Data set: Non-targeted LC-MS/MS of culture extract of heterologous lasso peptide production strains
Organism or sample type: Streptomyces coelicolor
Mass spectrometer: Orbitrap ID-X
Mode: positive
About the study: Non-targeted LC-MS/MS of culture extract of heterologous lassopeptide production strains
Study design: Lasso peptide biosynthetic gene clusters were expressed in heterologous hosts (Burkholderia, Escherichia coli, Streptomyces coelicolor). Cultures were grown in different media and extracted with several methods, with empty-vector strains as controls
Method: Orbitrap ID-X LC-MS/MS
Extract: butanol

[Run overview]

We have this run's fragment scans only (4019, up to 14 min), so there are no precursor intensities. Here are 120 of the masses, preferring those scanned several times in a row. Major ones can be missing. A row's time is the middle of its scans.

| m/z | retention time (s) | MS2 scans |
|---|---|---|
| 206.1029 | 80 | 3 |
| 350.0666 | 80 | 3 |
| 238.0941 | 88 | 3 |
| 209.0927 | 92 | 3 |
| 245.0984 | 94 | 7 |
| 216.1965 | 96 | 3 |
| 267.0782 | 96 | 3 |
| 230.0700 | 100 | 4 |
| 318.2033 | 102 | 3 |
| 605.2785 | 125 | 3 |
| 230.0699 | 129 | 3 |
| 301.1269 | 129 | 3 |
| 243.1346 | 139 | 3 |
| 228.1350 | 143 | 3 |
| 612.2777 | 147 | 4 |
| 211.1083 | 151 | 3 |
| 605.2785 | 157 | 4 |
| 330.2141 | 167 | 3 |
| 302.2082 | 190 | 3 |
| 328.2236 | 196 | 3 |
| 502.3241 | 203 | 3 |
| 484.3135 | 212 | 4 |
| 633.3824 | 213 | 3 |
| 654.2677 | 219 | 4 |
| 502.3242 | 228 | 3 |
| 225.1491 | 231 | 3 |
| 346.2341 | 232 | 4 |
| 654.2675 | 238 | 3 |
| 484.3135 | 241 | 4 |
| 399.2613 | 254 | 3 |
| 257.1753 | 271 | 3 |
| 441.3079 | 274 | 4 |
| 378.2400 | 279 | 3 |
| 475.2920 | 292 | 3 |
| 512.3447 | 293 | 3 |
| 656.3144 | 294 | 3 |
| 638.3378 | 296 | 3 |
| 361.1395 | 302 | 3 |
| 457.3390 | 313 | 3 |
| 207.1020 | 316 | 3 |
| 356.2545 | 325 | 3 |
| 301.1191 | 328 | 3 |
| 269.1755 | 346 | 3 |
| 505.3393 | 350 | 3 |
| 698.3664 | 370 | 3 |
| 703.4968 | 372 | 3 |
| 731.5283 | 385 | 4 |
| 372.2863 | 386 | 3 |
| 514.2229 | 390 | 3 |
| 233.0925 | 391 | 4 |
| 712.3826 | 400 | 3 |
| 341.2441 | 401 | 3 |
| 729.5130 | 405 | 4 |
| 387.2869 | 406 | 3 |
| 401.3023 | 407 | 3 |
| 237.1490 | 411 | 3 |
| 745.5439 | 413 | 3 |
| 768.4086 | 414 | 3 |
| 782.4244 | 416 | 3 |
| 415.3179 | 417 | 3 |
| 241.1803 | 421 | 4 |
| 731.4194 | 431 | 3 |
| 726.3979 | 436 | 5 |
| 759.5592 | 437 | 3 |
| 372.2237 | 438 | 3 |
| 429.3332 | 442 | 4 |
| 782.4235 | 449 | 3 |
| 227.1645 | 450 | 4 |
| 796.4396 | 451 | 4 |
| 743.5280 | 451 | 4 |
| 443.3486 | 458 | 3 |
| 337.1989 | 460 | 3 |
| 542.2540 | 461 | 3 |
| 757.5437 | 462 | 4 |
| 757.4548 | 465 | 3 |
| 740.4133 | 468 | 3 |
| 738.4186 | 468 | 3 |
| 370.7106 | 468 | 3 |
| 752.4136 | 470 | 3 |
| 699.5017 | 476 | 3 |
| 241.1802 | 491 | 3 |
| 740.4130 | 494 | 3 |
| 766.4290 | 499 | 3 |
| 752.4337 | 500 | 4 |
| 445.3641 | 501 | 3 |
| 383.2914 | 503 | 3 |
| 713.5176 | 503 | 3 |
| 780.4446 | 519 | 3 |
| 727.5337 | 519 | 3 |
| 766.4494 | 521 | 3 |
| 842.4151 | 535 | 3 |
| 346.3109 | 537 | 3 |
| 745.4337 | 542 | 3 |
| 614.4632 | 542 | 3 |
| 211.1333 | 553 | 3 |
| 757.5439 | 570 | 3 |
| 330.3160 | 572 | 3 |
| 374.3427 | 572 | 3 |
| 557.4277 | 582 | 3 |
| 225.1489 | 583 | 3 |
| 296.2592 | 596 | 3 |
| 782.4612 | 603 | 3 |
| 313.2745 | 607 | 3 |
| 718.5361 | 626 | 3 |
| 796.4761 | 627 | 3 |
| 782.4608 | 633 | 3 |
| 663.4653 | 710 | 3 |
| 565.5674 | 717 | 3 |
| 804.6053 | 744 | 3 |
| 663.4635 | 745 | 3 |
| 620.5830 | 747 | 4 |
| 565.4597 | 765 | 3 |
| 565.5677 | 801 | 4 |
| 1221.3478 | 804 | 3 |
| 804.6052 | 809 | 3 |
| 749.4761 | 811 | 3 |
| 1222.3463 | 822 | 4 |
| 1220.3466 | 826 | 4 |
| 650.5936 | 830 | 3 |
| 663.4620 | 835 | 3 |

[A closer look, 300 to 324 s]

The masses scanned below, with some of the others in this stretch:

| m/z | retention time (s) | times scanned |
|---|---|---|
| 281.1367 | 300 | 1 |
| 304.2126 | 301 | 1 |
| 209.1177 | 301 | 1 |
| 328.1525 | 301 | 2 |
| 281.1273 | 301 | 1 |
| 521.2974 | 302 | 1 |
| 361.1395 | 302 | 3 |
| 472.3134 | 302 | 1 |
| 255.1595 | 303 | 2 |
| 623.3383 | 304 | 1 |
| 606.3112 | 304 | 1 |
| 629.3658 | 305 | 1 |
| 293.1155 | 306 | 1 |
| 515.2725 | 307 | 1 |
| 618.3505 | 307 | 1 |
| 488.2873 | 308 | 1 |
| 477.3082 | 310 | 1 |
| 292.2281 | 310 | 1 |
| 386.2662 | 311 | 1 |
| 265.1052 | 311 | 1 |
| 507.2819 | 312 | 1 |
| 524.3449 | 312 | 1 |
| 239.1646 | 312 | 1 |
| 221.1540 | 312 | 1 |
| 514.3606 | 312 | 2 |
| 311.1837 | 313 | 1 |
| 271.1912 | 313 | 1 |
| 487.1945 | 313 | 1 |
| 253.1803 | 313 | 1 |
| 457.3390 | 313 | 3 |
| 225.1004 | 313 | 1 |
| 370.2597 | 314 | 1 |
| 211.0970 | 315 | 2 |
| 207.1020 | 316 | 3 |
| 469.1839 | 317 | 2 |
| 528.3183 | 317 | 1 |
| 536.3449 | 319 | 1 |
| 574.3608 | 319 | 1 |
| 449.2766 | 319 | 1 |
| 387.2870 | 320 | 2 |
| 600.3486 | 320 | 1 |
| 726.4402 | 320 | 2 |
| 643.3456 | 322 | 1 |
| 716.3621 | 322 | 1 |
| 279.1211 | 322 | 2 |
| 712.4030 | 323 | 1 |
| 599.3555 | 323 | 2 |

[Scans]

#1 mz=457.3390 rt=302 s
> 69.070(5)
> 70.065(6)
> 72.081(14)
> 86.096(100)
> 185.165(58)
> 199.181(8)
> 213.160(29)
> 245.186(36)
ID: Ion C23H45N4O5+, likely [M+H]+ of C23H44N4O5; structure open.
Peaks:
  m/z 245.186 C12H25N2O3+
  m/z 213.160 C11H21N2O2+
  m/z 199.181 C11H23N2O+
  m/z 185.165 C10H21N2O+
  m/z 86.096 C5H12N+
  m/z 72.081 C4H10N+
  m/z 70.065 C4H8N+
  m/z 69.070 C5H9+

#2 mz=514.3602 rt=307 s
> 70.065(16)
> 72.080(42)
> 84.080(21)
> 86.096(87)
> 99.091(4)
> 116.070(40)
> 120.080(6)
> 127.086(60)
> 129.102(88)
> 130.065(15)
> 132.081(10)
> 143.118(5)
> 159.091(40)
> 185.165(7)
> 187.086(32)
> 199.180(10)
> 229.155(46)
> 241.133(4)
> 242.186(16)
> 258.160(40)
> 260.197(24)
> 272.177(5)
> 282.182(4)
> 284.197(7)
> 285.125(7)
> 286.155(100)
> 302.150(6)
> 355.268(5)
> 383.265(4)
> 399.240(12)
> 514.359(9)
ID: Ion C25H48N5O6+, likely [M+H]+ of C25H47N5O6; structure open. A better scan would help confirm this.
Peaks:
  m/z 514.359 C25H48N5O6+ (precursor)
  m/z 383.265 C19H35N4O4+
  m/z 284.197 C14H26N3O3+
  m/z 282.182 C14H24N3O3+
  m/z 272.177 C16H22N3O+
  m/z 260.197 C12H26N3O3+
  m/z 258.160 C15H20N3O+
  m/z 242.186 C12H24N3O2+
  m/z 241.133 C15H17N2O+
  m/z 229.155 C11H21N2O3+
  m/z 199.180 C11H23N2O+
  m/z 187.086 C11H11N2O+
  m/z 185.165 C10H21N2O+
  m/z 159.091 C10H11N2+
  m/z 143.118 C7H15N2O+
  m/z 132.081 C9H10N+
  m/z 130.065 C9H8N+
  m/z 129.102 C6H13N2O+
  m/z 127.086 C6H11N2O+
  m/z 120.080 C8H10N+
  m/z 116.070 C5H10NO2+
  m/z 99.091 C5H11N2+
  m/z 86.096 C5H12N+
  m/z 84.080 C5H10N+
  m/z 72.080 C4H10N+
  m/z 70.065 C4H8N+

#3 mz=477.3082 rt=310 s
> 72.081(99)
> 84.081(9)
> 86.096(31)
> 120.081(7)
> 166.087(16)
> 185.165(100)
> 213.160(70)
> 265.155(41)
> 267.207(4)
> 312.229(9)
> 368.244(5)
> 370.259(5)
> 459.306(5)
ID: Ion C25H41N4O5+, likely [M+H]+ of C25H40N4O5; structure open. Likely class: Polypeptides.
Ranked candidates for C25H40N4O5 [M+H]+:
  CCC(C)C(N)C(=O)NC(C(=O)NC(C(=O)NC(Cc1ccccc1)C(=O)O)C(C)C)C(C)C (in silico), p=0.19
  CC(C)CC(N)C(=O)NC(C(=O)NC(C(=O)NC(Cc1ccccc1)C(=O)O)C(C)C)C(C)C (in silico), p=0.03
  not listed, p=0.78
Peaks:
  m/z 370.259 C20H36NO5+
  m/z 368.244 C20H34NO5+
  m/z 312.229 C16H30N3O3+
  m/z 267.207 C15H27N2O2+
  m/z 265.155 C14H21N2O3+
  m/z 213.160 C11H21N2O2+
  m/z 185.165 C10H21N2O+
  m/z 166.087 C9H12NO2+
  m/z 120.081 C8H10N+
  m/z 86.096 C5H12N+
  m/z 84.081 C5H10N+
  m/z 72.081 C4H10N+

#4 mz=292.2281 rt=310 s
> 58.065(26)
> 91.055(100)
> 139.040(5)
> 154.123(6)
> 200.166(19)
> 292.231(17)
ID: Ion C18H30NO2+, likely [M]+ of C18H30NO2; structure open. Likely class: Benzene and substituted derivatives.
Ranked candidates for C18H30NO2 [M]+:
  C[N+](C)(CCCCCCCCC(=O)O)Cc1ccccc1 (in silico), p=0.13
  not listed, p=0.87
Peaks:
  m/z 292.231 C18H30NO2+ (precursor)
  m/z 154.123 C9H16NO+
  m/z 91.055 C7H7+
  m/z 58.065 C3H8N+

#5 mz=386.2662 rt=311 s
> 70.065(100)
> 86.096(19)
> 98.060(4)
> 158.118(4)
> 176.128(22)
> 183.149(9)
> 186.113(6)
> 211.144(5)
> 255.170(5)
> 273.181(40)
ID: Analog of diprotin A (CCC(C)C(N)C(=O)N1CCCC1C(=O)NC(C(=O)O)C(C)CC); mass difference +44.0262, +C2H4O. So [M+H]+ of C19H35N3O5. The link is tentative.
Peaks:
  m/z 273.181 C13H25N2O4+
  m/z 255.170 C13H23N2O3+
  m/z 211.144 C11H19N2O2+
  m/z 183.149 C10H19N2O+
  m/z 176.128 C8H18NO3+
  m/z 98.060 C5H8NO+
  m/z 86.096 C5H12N+
  m/z 70.065 C4H8N+

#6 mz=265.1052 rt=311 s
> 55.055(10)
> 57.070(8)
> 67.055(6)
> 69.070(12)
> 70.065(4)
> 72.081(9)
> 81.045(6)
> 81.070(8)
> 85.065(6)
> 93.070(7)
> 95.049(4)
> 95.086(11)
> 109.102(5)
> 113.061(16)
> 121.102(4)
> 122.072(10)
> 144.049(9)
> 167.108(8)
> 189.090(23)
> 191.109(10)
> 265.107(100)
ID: Fragments with one fitting formula: 109.102 C8H13+, 95.086 C7H11+, 93.070 C7H9+, 85.065 C5H9O+, 81.070 C6H9+, 81.045 C4H5N2+, 72.081 C4H10N+, 70.065 C4H8N+, 69.070 C5H9+, 67.055 C5H7+, 57.070 C4H9+, 55.055 C4H7+.

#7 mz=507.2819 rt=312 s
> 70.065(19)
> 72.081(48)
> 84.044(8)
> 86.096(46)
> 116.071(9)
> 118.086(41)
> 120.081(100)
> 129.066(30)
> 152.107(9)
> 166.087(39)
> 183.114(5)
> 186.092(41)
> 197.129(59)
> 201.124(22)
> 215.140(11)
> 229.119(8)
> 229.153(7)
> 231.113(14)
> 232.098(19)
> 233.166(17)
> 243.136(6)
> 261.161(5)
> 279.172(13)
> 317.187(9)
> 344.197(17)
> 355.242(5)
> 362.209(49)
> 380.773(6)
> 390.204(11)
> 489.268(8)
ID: Ion C25H39N4O7+, likely [M+H]+ of C25H38N4O7; structure open.
Ranked candidates for C25H38N4O7 [M+H]+:
  CC(C)CC(NC(=O)C(N)CCC(=O)NC(Cc1ccccc1)C(=O)O)C(=O)NC(C(=O)O)C(C)C (in silico), p=0.08
  CCC(C)C(NC(=O)C(N)CCC(=O)NC(Cc1ccccc1)C(=O)O)C(=O)NC(C(=O)O)C(C)C (in silico), p=0.05
  not listed, p=0.87
Peaks:
  m/z 344.197 C19H26N3O3+
  m/z 317.187 C18H25N2O3+
  m/z 279.172 C18H21N3+•
  m/z 261.161 C15H21N2O2+
  m/z 233.166 C14H21N2O+
  m/z 231.113 C13H15N2O2+
  m/z 229.119 C10H17N2O4+
  m/z 215.140 C10H19N2O3+
  m/z 201.124 C9H17N2O3+
  m/z 197.129 C10H17N2O2+
  m/z 186.092 C12H12NO+
  m/z 166.087 C9H12NO2+
  m/z 152.107 C9H14NO+
  m/z 129.066 C5H9N2O2+
  m/z 120.081 C8H10N+
  m/z 118.086 C5H12NO2+
  m/z 116.071 C5H10NO2+
  m/z 86.096 C5H12N+
  m/z 84.044 C4H6NO+
  m/z 72.081 C4H10N+
  m/z 70.065 C4H8N+

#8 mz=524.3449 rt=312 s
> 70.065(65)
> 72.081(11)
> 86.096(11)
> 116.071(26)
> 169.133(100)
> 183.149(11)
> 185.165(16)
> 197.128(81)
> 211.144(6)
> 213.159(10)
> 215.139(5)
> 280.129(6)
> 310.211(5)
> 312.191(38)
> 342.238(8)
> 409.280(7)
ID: Tentatively CC(C)CC(NC(=O)C(N)C(C)C)C(=O)N1CCCC1C(=O)NC(C(=O)N1CCCC1C(=O)O)C(C)C or a related isomer (C26H45N5O6, [M+H]+). Likely class: Polypeptides.
Ranked candidates for C26H45N5O6 [M+H]+:
  CC(C)CC(NC(=O)C(N)C(C)C)C(=O)N1CCCC1C(=O)NC(C(=O)N1CCCC1C(=O)O)C(C)C, p=0.36
  CCC(C)C(NC(=O)C(N)C(C)C)C(=O)N1CCCC1C(=O)NC(C(=O)N1CCCC1C(=O)O)C(C)C (in silico), p=0.03
  not listed, p=0.61
Peaks:
  m/z 409.280 C21H37N4O4+
  m/z 342.238 C17H32N3O4+
  m/z 312.191 C15H26N3O4+
  m/z 310.211 C16H28N3O3+
  m/z 280.129 C13H18N3O4+
  m/z 215.139 C10H19N2O3+
  m/z 213.159 C11H21N2O2+
  m/z 211.144 C11H19N2O2+
  m/z 197.128 C10H17N2O2+
  m/z 185.165 C10H21N2O+
  m/z 183.149 C10H19N2O+
  m/z 169.133 C9H17N2O+
  m/z 116.071 C5H10NO2+
  m/z 86.096 C5H12N+
  m/z 72.081 C4H10N+
  m/z 70.065 C4H8N+

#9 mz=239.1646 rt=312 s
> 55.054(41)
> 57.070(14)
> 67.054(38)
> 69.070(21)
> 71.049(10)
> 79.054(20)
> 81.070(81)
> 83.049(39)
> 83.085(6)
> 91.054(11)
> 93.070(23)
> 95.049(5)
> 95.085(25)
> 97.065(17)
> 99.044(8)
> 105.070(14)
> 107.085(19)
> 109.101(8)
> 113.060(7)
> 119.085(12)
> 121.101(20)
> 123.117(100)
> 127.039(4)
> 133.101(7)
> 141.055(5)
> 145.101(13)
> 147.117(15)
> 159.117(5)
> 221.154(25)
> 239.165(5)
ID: The ion is C14H23O3+.
Peaks:
  m/z 239.165 C14H23O3+ (precursor)
  m/z 221.154 C14H21O2+ (loss of H2O)
  m/z 159.117 C12H15+
  m/z 147.117 C11H15+ (loss of C3H8O3)
  m/z 145.101 C11H13+
  m/z 141.055 C7H9O3+ (loss of C7H14)
  m/z 133.101 C10H13+
  m/z 127.039 C6H7O3+
  m/z 123.117 C9H15+
  m/z 121.101 C9H13+
  m/z 119.085 C9H11+
  m/z 113.060 C6H9O2+
  m/z 109.101 C8H13+
  m/z 107.085 C8H11+
  m/z 105.070 C8H9+
  m/z 99.044 C5H7O2+
  m/z 97.065 C6H9O+
  m/z 95.085 C7H11+
  m/z 95.049 C6H7O+
  m/z 93.070 C7H9+
  m/z 91.054 C7H7+
  m/z 83.085 C6H11+
  m/z 83.049 C5H7O+
  m/z 81.070 C6H9+
  m/z 79.054 C6H7+
  m/z 71.049 C4H7O+
  m/z 69.070 C5H9+
  m/z 67.054 C5H7+
  m/z 57.070 C4H9+
  m/z 55.054 C4H7+

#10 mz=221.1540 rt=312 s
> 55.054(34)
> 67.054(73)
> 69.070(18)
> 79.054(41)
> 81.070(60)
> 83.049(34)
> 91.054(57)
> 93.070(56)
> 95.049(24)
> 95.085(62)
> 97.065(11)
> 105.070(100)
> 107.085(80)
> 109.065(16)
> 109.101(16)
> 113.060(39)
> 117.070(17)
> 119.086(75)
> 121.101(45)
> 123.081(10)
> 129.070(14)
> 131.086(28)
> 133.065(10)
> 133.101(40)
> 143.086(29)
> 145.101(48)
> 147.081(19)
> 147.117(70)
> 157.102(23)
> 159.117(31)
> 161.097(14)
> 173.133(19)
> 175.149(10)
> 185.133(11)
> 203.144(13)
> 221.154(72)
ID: The ion is C14H21O2+.
Peaks:
  m/z 221.154 C14H21O2+ (precursor)
  m/z 203.144 C14H19O+ (loss of H2O)
  m/z 185.133 C14H17+ (loss of 2 H2O)
  m/z 175.149 C13H19+ (loss of CH2O2)
  m/z 173.133 C13H17+ (loss of CH4O2)
  m/z 161.097 C11H13O+ (loss of C3H8O)
  m/z 159.117 C12H15+ (loss of C2H6O2)
  m/z 157.102 C12H13+
  m/z 147.117 C11H15+ (loss of C3H6O2)
  m/z 147.081 C10H11O+ (loss of C4H10O)
  m/z 145.101 C11H13+ (loss of C3H8O2)
  m/z 143.086 C11H11+
  m/z 133.101 C10H13+ (loss of C4H8O2)
  m/z 133.065 C9H9O+ (loss of C5H12O)
  m/z 131.086 C10H11+ (loss of C4H10O2)
  m/z 123.081 C8H11O+ (loss of C6H10O)
  m/z 121.101 C9H13+
  m/z 119.086 C9H11+
  m/z 117.070 C9H9+
  m/z 113.060 C6H9O2+
  m/z 109.101 C8H13+
  m/z 109.065 C7H9O+
  m/z 107.085 C8H11+
  m/z 105.070 C8H9+
  m/z 97.065 C6H9O+
  m/z 95.085 C7H11+
  m/z 95.049 C6H7O+
  m/z 93.070 C7H9+
  m/z 91.054 C7H7+
  m/z 83.049 C5H7O+
  m/z 81.070 C6H9+
  m/z 79.054 C6H7+
  m/z 69.070 C5H9+
  m/z 67.054 C5H7+
  m/z 55.054 C4H7+

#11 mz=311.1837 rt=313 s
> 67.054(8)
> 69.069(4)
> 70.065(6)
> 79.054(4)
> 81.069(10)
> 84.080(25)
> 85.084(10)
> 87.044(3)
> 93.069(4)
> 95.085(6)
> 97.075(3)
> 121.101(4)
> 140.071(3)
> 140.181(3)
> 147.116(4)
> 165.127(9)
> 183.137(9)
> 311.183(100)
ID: Fragments with one fitting formula: 121.101 C9H13+, 95.085 C7H11+, 87.044 C4H7O2+, 84.080 C5H10N+, 81.069 C6H9+, 79.054 C6H7+, 70.065 C4H8N+, 69.069 C5H9+, 67.054 C5H7+.

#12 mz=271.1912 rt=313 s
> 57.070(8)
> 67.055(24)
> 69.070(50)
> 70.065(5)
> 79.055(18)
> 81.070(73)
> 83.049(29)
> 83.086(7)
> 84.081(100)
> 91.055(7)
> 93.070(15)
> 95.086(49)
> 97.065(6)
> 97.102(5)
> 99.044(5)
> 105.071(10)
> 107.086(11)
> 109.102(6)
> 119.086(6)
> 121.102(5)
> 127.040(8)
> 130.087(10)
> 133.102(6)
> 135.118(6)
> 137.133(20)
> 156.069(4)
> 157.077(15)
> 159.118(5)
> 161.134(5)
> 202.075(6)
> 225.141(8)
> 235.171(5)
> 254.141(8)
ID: Fragments with one fitting formula: 127.040 C6H7O3+, 109.102 C8H13+, 107.086 C8H11+, 97.065 C6H9O+, 95.086 C7H11+, 93.070 C7H9+, 84.081 C5H10N+, 83.086 C6H11+, 83.049 C5H7O+, 81.070 C6H9+, 79.055 C6H7+, 70.065 C4H8N+, 69.070 C5H9+, 67.055 C5H7+, 57.070 C4H9+.

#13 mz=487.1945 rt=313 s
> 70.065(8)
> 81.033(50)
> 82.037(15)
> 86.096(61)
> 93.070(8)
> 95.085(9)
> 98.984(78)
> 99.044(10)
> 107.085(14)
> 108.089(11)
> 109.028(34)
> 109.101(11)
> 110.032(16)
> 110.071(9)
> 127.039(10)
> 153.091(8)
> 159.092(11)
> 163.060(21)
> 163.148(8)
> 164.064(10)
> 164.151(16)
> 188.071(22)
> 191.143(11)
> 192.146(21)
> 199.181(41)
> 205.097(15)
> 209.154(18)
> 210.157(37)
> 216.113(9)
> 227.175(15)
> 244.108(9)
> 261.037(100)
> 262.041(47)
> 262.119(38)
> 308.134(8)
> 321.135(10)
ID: Fragments with one fitting formula: 163.148 C12H19+, 159.092 C10H11N2+, 127.039 C6H7O3+, 110.071 C5H8N3+, 109.101 C8H13+, 109.028 C6H5O2+, 107.085 C8H11+, 99.044 C5H7O2+, 95.085 C7H11+, 93.070 C7H9+, 86.096 C5H12N+, 81.033 C5H5O+, 70.065 C4H8N+.

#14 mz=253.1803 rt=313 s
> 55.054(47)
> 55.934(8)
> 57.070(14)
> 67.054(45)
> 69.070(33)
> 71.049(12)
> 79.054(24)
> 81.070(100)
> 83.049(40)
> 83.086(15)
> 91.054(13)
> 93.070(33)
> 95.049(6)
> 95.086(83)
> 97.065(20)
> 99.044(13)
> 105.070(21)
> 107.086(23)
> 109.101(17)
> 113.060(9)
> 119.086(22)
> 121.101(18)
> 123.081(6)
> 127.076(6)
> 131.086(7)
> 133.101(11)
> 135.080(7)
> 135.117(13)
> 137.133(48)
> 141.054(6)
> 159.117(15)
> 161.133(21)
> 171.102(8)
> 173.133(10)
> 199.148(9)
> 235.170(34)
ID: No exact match. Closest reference: b-Caryophyllene oxide, C=C1CCC2OC2(C)CCC2C1CC2(C)C ([M+H]+ 221.1900), shifted by +31.9898 (+O2). That gives C15H24O3 ([M+H]+). Probably two more oxygens; the site is not known. Treat the relationship as a lead only.
Peaks:
  m/z 235.170 C15H23O2+ (loss of H2O)
  m/z 161.133 C12H17+ (loss of C3H8O3)
  m/z 159.117 C12H15+
  m/z 141.054 C7H9O3+
  m/z 137.133 C10H17+
  m/z 135.117 C10H15+
  m/z 133.101 C10H13+
  m/z 131.086 C10H11+
  m/z 127.076 C7H11O2+
  m/z 123.081 C8H11O+
  m/z 121.101 C9H13+
  m/z 119.086 C9H11+
  m/z 113.060 C6H9O2+
  m/z 109.101 C8H13+
  m/z 107.086 C8H11+
  m/z 105.070 C8H9+
  m/z 99.044 C5H7O2+
  m/z 97.065 C6H9O+
  m/z 95.086 C7H11+
  m/z 95.049 C6H7O+
  m/z 93.070 C7H9+
  m/z 91.054 C7H7+
  m/z 83.086 C6H11+
  m/z 83.049 C5H7O+
  m/z 81.070 C6H9+
  m/z 79.054 C6H7+
  m/z 71.049 C4H7O+
  m/z 69.070 C5H9+
  m/z 67.054 C5H7+
  m/z 57.070 C4H9+
  m/z 55.054 C4H7+

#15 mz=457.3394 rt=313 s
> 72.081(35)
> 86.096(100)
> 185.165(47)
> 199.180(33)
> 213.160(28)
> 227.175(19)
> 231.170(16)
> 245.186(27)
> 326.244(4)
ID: Ion C23H45N4O5+, likely [M+H]+ of C23H44N4O5; structure open.
Peaks:
  m/z 326.244 C17H32N3O3+
  m/z 245.186 C12H25N2O3+
  m/z 231.170 C11H23N2O3+
  m/z 227.175 C12H23N2O2+
  m/z 213.160 C11H21N2O2+
  m/z 199.180 C11H23N2O+
  m/z 185.165 C10H21N2O+
  m/z 86.096 C5H12N+
  m/z 72.081 C4H10N+

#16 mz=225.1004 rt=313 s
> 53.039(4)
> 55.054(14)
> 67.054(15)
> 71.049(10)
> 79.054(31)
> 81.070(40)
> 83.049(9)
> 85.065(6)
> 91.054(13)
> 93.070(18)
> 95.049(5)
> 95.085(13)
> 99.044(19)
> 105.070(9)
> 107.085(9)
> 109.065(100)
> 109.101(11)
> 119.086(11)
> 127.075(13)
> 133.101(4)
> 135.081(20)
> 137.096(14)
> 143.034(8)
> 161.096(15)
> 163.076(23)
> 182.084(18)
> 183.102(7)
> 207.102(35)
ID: Fragments with one fitting formula: 135.081 C9H11O+, 119.086 C9H11+, 109.101 C8H13+, 109.065 C7H9O+, 107.085 C8H11+, 105.070 C8H9+, 95.085 C7H11+, 95.049 C6H7O+, 93.070 C7H9+, 91.054 C7H7+, 85.065 C5H9O+, 83.049 C5H7O+, 81.070 C6H9+, 79.054 C6H7+, 71.049 C4H7O+, 67.054 C5H7+, 55.054 C4H7+.

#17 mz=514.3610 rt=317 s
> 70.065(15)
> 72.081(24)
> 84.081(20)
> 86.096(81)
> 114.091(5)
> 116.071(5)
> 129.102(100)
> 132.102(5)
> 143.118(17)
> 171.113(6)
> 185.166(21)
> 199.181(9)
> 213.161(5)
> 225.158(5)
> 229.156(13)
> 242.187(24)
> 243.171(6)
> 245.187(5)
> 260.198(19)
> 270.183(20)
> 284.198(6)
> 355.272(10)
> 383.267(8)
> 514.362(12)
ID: Ion C25H48N5O6+, likely [M+H]+ of C25H47N5O6; structure open.
Peaks:
  m/z 514.362 C25H48N5O6+ (precursor)
  m/z 260.198 C12H26N3O3+
  m/z 245.187 C12H25N2O3+
  m/z 243.171 C12H23N2O3+
  m/z 242.187 C12H24N3O2+
  m/z 229.156 C11H21N2O3+
  m/z 199.181 C11H23N2O+
  m/z 185.166 C10H21N2O+
  m/z 171.113 C8H15N2O2+
  m/z 143.118 C7H15N2O+
  m/z 132.102 C6H14NO2+
  m/z 129.102 C6H13N2O+
  m/z 116.071 C5H10NO2+
  m/z 114.091 C6H12NO+
  m/z 86.096 C5H12N+
  m/z 84.081 C5H10N+
  m/z 72.081 C4H10N+
  m/z 70.065 C4H8N+

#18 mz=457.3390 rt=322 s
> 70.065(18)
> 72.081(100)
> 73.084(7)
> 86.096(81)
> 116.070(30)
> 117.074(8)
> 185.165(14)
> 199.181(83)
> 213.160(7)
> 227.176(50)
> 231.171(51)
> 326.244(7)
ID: Ion C23H45N4O5+, likely [M+H]+ of C23H44N4O5; structure open.
Peaks:
  m/z 326.244 C17H32N3O3+
  m/z 231.171 C11H23N2O3+
  m/z 227.176 C12H23N2O2+
  m/z 213.160 C11H21N2O2+
  m/z 199.181 C11H23N2O+
  m/z 185.165 C10H21N2O+
  m/z 116.070 C5H10NO2+
  m/z 86.096 C5H12N+
  m/z 72.081 C4H10N+
  m/z 70.065 C4H8N+

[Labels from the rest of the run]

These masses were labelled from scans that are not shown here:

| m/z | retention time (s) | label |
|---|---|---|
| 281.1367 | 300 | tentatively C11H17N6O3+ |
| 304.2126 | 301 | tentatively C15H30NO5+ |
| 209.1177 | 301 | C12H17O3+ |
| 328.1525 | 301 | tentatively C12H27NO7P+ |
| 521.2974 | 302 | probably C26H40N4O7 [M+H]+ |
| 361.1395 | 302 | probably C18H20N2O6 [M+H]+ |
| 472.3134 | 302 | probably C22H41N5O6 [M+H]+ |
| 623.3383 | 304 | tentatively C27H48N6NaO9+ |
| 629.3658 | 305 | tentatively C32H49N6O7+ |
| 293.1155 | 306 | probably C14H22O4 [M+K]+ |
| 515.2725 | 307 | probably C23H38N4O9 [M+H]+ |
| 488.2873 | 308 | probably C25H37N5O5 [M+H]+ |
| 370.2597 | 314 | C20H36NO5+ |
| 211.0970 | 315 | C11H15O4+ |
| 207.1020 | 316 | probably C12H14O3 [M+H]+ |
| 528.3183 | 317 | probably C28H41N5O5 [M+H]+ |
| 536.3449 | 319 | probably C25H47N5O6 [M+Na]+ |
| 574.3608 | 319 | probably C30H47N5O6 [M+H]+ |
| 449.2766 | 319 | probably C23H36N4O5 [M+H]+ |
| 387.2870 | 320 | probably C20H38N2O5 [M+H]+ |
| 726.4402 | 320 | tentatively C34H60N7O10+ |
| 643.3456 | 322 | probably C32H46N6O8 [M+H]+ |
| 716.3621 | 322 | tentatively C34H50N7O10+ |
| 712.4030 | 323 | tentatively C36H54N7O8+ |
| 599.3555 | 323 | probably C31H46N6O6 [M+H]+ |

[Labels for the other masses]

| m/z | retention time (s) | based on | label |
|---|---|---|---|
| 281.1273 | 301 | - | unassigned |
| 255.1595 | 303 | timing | probably [M+H]+ of the molecule that gives 293.1155 (C14H22O4) |
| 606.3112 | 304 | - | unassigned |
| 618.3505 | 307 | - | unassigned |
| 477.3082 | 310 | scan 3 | probably C25H40N4O5 [M+H]+ |
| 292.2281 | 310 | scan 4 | probably C18H30NO2 [M]+ |
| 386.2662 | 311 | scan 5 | probably C19H35N3O5 [M+H]+ |
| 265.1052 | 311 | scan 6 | unassigned |
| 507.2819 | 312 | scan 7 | probably C25H38N4O7 [M+H]+ |
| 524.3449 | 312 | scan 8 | tentatively CC(C)CC(NC(=O)C(N)C(C)C)C(=O)N1CCCC1C(=O)NC(C(=O)N1CCCC1C(=O)O)C(C)C or an isomer, C26H45N5O6 [M+H]+ |
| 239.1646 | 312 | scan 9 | C14H23O3+ |
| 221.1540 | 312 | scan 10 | C14H21O2+ |
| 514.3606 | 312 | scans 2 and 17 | probably C25H47N5O6 [M+H]+ |
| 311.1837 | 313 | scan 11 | unassigned |
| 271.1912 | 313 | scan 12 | unassigned |
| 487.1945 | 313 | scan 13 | unassigned |
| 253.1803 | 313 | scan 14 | probably C15H24O3 [M+H]+ |
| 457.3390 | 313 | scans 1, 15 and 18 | probably C23H44N4O5 [M+H]+ |
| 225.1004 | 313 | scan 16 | unassigned |
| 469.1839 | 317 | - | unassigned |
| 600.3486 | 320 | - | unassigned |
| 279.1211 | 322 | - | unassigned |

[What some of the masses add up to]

- At 306 s, 2 masses probably come from one molecule, C14H22O4: 293.1155 [M+K]+ and 255.1595 [M+H]+.